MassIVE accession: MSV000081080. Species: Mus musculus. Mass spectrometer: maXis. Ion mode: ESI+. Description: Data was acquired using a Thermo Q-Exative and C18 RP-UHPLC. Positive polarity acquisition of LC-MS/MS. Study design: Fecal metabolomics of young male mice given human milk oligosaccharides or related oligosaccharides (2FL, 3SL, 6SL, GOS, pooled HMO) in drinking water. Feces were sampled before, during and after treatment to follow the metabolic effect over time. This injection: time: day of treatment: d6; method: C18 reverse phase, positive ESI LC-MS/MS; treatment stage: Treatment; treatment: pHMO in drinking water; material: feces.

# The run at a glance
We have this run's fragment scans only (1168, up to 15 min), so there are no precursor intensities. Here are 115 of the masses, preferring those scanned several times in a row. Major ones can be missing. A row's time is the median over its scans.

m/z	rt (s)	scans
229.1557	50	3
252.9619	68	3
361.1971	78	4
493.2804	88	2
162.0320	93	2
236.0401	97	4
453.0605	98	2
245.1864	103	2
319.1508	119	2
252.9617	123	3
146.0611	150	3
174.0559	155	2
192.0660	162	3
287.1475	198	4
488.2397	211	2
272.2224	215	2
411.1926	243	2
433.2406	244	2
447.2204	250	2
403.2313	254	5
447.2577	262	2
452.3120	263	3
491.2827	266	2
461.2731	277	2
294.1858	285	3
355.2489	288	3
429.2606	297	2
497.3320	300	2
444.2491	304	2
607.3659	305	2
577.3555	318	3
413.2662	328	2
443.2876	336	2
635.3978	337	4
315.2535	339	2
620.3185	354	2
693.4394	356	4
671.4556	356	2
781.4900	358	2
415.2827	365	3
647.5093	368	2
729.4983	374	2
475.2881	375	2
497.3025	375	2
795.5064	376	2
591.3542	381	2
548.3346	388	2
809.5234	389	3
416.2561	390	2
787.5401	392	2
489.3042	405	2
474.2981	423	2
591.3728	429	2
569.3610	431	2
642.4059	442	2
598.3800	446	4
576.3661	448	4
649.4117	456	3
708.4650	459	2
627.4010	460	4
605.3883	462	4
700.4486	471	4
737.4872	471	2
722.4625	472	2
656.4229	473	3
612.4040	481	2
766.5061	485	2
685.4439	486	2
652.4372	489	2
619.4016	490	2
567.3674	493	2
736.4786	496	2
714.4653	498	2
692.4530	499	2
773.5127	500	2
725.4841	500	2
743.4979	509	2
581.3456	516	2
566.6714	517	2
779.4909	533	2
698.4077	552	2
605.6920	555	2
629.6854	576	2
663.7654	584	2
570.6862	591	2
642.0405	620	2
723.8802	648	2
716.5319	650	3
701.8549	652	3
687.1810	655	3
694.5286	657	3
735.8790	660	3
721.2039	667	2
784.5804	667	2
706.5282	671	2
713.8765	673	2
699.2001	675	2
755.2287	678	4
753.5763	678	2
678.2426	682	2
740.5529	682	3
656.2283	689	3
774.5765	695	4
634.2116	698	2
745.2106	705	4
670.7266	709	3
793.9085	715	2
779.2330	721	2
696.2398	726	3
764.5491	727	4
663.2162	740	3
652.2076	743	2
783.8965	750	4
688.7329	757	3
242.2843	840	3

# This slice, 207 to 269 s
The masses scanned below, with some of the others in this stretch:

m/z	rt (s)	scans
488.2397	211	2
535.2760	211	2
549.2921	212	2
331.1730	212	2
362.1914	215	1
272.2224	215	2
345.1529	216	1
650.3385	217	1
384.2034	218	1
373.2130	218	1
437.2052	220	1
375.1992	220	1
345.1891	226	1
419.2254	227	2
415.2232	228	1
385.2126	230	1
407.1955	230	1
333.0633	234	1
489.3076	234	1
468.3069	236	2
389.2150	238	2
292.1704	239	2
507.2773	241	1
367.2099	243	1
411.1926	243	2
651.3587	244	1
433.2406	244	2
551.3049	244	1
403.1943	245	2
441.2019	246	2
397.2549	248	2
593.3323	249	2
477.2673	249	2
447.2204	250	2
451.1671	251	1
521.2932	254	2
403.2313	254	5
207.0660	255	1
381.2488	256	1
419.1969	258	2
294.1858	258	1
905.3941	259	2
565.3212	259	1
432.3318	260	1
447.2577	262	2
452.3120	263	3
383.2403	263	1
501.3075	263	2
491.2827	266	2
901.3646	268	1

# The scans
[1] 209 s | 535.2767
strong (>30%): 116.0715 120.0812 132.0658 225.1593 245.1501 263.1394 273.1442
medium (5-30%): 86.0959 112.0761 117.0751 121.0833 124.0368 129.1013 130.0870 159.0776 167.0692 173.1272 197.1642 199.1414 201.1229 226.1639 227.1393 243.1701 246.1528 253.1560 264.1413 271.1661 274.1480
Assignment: C26H39N4O8+; most likely C26H38N4O8 as [M+H]+. No structure assigned. Confidence 0.91. Class: Polypeptides.

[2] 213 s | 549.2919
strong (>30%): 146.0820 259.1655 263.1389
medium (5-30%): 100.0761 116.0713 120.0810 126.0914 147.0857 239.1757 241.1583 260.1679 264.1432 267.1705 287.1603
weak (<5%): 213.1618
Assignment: Assigned ions: 259.1655 C12H23N2O4+, 146.0820 C6H12NO3+. Tentative composition C27H41N4O8+. Confidence 0.63.

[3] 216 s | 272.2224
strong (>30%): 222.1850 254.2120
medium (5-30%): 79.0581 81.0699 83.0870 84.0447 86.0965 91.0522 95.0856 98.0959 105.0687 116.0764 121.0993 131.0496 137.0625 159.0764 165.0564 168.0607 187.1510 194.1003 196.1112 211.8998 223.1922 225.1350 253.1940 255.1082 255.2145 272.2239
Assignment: Peaks explained: 254.2120 C15H28NO2+, 222.1850 C14H24NO+. The ion is C15H30NO3+. Confidence 0.99.

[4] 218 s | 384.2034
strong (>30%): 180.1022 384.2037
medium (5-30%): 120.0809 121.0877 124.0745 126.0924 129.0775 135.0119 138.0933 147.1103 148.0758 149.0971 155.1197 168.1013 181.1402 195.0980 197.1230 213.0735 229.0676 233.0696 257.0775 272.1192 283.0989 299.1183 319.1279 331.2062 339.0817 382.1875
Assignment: Fragments with one fitting formula: 149.0971 C10H13O+, 126.0924 C7H12NO+, 120.0809 C8H10N+.

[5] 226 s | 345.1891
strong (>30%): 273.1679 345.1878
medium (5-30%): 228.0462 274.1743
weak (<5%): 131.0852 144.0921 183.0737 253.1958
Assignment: C15H30NaO7+; most likely C15H30O7 as [M+Na]+. No structure assigned. A better scan would help confirm this. Confidence 0.90.
Ranked candidates for C15H30O7 [M+Na]+:
- CC(O)COC(C)COC(C)COC(C)COCCC(=O)O, p=0.18
- CC(O)COC(C)COC(C)COC(C)COC(C)C(=O)O (in silico), p=0.10
- CCCCOCCOCCOCCOCCOCCC(=O)O, p=0.06
- other, p=0.66

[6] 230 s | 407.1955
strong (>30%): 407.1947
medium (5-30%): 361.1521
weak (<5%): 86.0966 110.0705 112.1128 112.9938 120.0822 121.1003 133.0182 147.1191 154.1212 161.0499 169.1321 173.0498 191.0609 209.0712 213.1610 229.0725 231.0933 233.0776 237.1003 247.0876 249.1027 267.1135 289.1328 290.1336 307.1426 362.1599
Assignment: Tentative composition C22H28N2NaO4+. A better scan would help confirm this. Confidence 0.75.

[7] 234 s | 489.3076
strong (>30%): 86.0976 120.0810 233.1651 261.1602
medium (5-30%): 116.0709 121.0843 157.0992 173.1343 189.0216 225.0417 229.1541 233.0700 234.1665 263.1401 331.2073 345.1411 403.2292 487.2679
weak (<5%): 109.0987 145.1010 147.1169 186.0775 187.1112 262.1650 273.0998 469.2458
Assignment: C26H41N4O5+; most likely C26H40N4O5 as [M+H]+. No structure assigned. Confidence 0.89. Class: Polypeptides.

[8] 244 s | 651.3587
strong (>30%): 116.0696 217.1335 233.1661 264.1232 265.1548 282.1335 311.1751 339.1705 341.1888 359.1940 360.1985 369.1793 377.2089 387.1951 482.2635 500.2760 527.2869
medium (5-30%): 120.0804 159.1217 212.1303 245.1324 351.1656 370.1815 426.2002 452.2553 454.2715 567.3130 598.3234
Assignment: Fragment formulas: 339.1705 C20H23N2O3+, 264.1232 C14H18NO4+. C32H51N4O10+; most likely C32H50N4O10 as [M+H]+. No structure assigned. Confidence 0.87. Class: Carboxylic acids and derivatives.
Ranked candidates for C32H50N4O10 [M+H]+:
- CC(C)CC(NC(=O)C(Cc1ccccc1)NCC(=O)C(O)C(O)C(O)CO)C(=O)NC(CC(C)C)C(=O)N1CCCC1C(=O)O (in silico), p=0.18
- other, p=0.82

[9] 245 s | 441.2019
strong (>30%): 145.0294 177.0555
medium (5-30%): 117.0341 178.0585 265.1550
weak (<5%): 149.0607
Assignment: Putatively Diferuloyl putrescine (C24H28N2O6, [M+H]+): COc1cc(C=CC(=O)NCCCCNC(=O)C=Cc2ccc(O)c(OC)c2)ccc1O No standard was run, so an isomer is possible. (Benzenoids > Phenols)

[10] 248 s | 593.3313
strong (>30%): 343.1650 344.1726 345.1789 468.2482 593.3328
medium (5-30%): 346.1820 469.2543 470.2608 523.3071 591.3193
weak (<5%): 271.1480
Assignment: Fragment formulas: 468.2482 C26H34N3O5+, 343.1650 C19H23N2O4+, 271.1480 C21H19+. C33H45N4O6+; most likely C33H44N4O6 as [M+H]+. No structure assigned. Confidence 0.85.
Ranked candidates for C33H44N4O6 [M+H]+:
- CCC1=C(C)C(=O)NC1CC1=NC(=Cc2[nH]c(CC3NC(=O)C(CC)C3C)c(C)c2CCC(=O)O)C(CCC(=O)O)=C1C (in silico), p=0.12
- CCC=C(C)C(Cc1[nH]c(C=C2N=C(CC3NC(=O)C(C)=C3CC)C(C)=C2CCC(=O)O)c(CCC(=O)O)c1C)NC=O, p=0.04
- other, p=0.84

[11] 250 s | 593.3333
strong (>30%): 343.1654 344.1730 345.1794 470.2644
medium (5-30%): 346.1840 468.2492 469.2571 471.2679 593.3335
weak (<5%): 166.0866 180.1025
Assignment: C33H45N4O6+; most likely C33H44N4O6 as [M+H]+. No structure assigned. Confidence 0.98.
Ranked candidates for C33H44N4O6 [M+H]+:
- Urobilinogen, CCC1=C(C)C(Cc2[nH]c(Cc3[nH]c(CC4NC(=O)C(C)=C4CC)c(C)c3CCC(=O)O)c(CCC(=O)O)c2C)NC1=O, p=0.49
- CCC1=C(C)C(Cc2[nH]c(Cc3[nH]c(CC4NC(=O)C(CC)=C4C)c(C)c3CCC(=O)O)c(CCC(=O)O)c2C)NC1=O, p=0.03
- CCC=C(C)C(Cc1[nH]c(C=C2N=C(CC3NC(=O)C(C)=C3CC)C(C)=C2CCC(=O)O)c(CCC(=O)O)c1C)NC=O, p=0.03
- other, p=0.45

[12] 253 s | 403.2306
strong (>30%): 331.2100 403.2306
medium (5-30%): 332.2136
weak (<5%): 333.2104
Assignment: C18H36NaO8+; most likely C18H36O8 as [M+Na]+. No structure assigned. Confidence 0.85.

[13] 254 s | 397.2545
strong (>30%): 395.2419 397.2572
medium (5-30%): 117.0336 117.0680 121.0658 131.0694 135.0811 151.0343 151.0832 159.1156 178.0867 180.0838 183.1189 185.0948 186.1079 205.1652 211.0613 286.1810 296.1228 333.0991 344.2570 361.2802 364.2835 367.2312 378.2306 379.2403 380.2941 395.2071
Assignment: Fragments with one fitting formula: 121.0658 C8H9O+.

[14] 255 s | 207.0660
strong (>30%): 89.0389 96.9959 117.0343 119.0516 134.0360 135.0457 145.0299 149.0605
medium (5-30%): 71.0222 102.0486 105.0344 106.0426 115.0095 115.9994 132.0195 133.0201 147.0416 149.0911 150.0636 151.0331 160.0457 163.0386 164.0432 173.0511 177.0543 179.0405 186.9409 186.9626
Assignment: C11H11O4+; most likely C11H10O4 as [M+H]+. No structure assigned.

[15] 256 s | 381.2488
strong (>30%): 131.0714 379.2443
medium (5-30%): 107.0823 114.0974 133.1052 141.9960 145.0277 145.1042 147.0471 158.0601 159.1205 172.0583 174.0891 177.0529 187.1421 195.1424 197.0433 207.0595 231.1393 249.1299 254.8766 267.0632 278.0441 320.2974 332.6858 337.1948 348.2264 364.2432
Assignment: Appears at about the same time as scan 12, and together they fit one molecule, C18H36O8, as [M+Na]+ there and [M+H]+ here. So this ion is probably C18H37O8+.

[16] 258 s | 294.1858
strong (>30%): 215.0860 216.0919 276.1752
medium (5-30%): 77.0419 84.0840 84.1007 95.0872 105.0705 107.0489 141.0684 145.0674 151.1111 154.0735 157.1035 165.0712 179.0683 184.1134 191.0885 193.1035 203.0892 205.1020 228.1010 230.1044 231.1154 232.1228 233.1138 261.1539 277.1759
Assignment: The ion is C20H24NO+. A better scan would help confirm this.

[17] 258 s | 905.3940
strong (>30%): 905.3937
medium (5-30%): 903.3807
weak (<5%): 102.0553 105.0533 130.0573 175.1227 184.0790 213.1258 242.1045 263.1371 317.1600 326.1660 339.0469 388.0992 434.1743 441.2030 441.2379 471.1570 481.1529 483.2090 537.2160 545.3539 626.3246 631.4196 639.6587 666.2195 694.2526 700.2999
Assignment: Tentative composition C49H54N8NaO8+. A better scan would help confirm this. Confidence 0.80.

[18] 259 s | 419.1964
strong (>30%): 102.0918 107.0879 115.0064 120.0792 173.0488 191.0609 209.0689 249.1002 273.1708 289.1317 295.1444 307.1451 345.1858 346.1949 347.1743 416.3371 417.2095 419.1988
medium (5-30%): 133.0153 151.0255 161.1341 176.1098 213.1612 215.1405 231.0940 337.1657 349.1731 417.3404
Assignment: Ranked ion formulas (unconfirmed): C25H27N2O4+, score 0.19. Fragments with one fitting formula: 161.1341 C12H17+.

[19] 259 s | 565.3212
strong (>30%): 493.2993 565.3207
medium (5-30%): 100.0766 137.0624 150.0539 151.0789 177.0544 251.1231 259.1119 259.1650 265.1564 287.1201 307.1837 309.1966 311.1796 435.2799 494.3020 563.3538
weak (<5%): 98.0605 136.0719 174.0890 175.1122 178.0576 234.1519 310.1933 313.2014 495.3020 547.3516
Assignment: Fragments with one fitting formula: 100.0766 C5H10NO+.

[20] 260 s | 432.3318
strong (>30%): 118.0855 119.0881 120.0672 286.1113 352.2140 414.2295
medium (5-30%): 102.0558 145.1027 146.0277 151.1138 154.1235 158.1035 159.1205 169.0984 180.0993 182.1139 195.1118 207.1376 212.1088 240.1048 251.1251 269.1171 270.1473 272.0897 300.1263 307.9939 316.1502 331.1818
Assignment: Fragments with one fitting formula: 145.1027 C11H13+, 118.0855 C5H12NO2+, 102.0558 C4H8NO2+.

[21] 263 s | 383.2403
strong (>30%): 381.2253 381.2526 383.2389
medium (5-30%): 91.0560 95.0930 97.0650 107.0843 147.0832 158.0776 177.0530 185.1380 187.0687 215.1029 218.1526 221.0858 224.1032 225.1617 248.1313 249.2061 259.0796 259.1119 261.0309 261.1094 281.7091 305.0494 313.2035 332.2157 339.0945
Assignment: No confident match or formula.

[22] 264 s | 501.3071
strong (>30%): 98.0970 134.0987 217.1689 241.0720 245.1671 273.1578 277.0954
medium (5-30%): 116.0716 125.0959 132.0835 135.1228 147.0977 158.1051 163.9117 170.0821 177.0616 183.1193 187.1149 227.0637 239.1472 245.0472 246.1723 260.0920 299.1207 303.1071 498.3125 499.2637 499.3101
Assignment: Fragments with one fitting formula: 116.0716 C5H10NO2+, 98.0970 C6H12N+.

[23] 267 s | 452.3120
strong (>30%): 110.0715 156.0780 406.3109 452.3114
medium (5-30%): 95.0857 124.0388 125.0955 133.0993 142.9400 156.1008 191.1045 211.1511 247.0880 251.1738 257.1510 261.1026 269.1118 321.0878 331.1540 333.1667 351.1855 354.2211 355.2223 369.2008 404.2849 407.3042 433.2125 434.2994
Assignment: Tentative composition C24H42N3O5+.

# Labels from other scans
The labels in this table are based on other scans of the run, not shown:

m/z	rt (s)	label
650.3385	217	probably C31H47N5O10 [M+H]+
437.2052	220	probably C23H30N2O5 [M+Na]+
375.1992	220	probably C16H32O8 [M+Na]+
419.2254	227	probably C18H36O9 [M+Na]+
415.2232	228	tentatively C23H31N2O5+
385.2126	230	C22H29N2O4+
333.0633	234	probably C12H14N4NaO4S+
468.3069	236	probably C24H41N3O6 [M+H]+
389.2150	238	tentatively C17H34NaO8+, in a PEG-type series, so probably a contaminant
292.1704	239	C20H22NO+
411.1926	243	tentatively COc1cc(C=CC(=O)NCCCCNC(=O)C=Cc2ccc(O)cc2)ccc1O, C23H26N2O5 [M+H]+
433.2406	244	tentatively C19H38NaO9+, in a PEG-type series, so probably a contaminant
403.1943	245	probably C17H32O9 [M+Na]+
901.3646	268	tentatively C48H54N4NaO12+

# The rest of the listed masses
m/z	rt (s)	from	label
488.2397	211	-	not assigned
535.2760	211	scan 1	probably C26H38N4O8 [M+H]+
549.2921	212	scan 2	tentatively C27H41N4O8+
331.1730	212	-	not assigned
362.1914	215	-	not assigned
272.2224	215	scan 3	C15H30NO3+
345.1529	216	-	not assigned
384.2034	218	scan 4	not assigned
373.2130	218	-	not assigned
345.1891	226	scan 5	probably C15H30O7 [M+Na]+, in a PEG-type series, so probably a contaminant
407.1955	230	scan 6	tentatively C22H28N2NaO4+
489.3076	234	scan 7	probably C26H40N4O5 [M+H]+
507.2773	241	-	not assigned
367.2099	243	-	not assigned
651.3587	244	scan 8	probably C32H50N4O10 [M+H]+
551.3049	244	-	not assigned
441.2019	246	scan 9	putatively Diferuloyl putrescine, C24H28N2O6 [M+H]+
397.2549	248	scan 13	not assigned
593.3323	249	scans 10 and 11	probably C33H44N4O6 [M+H]+
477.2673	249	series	probably an ethoxylated polymer, one of a series with steps of C2H4O
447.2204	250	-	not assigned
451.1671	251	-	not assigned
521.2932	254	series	probably an ethoxylated polymer, one of a series with steps of C2H4O
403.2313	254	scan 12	probably C18H36O8 [M+Na]+, in a PEG-type series, so probably a contaminant
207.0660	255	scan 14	probably C11H10O4 [M+H]+
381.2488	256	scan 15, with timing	probably [M+H]+ of the molecule that gives 403.2313 (C18H36O8), in a PEG-type series, so probably a contaminant
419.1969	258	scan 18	not assigned
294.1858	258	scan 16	probably C20H24NO+
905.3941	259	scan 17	tentatively C49H54N8NaO8+
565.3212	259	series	probably an ethoxylated polymer, one of a series with steps of C2H4O
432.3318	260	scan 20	not assigned
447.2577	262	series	probably an ethoxylated polymer, one of a series with steps of C2H4O
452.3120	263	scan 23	tentatively C24H42N3O5+
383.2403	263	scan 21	not assigned
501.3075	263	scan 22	not assigned
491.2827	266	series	probably an ethoxylated polymer, one of a series with steps of C2H4O

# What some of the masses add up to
- At 254 s, 2 masses probably come from one molecule, C18H36O8, in a PEG-type series, so probably a contaminant: 403.2313 [M+Na]+ and 381.2488 [M+H]+.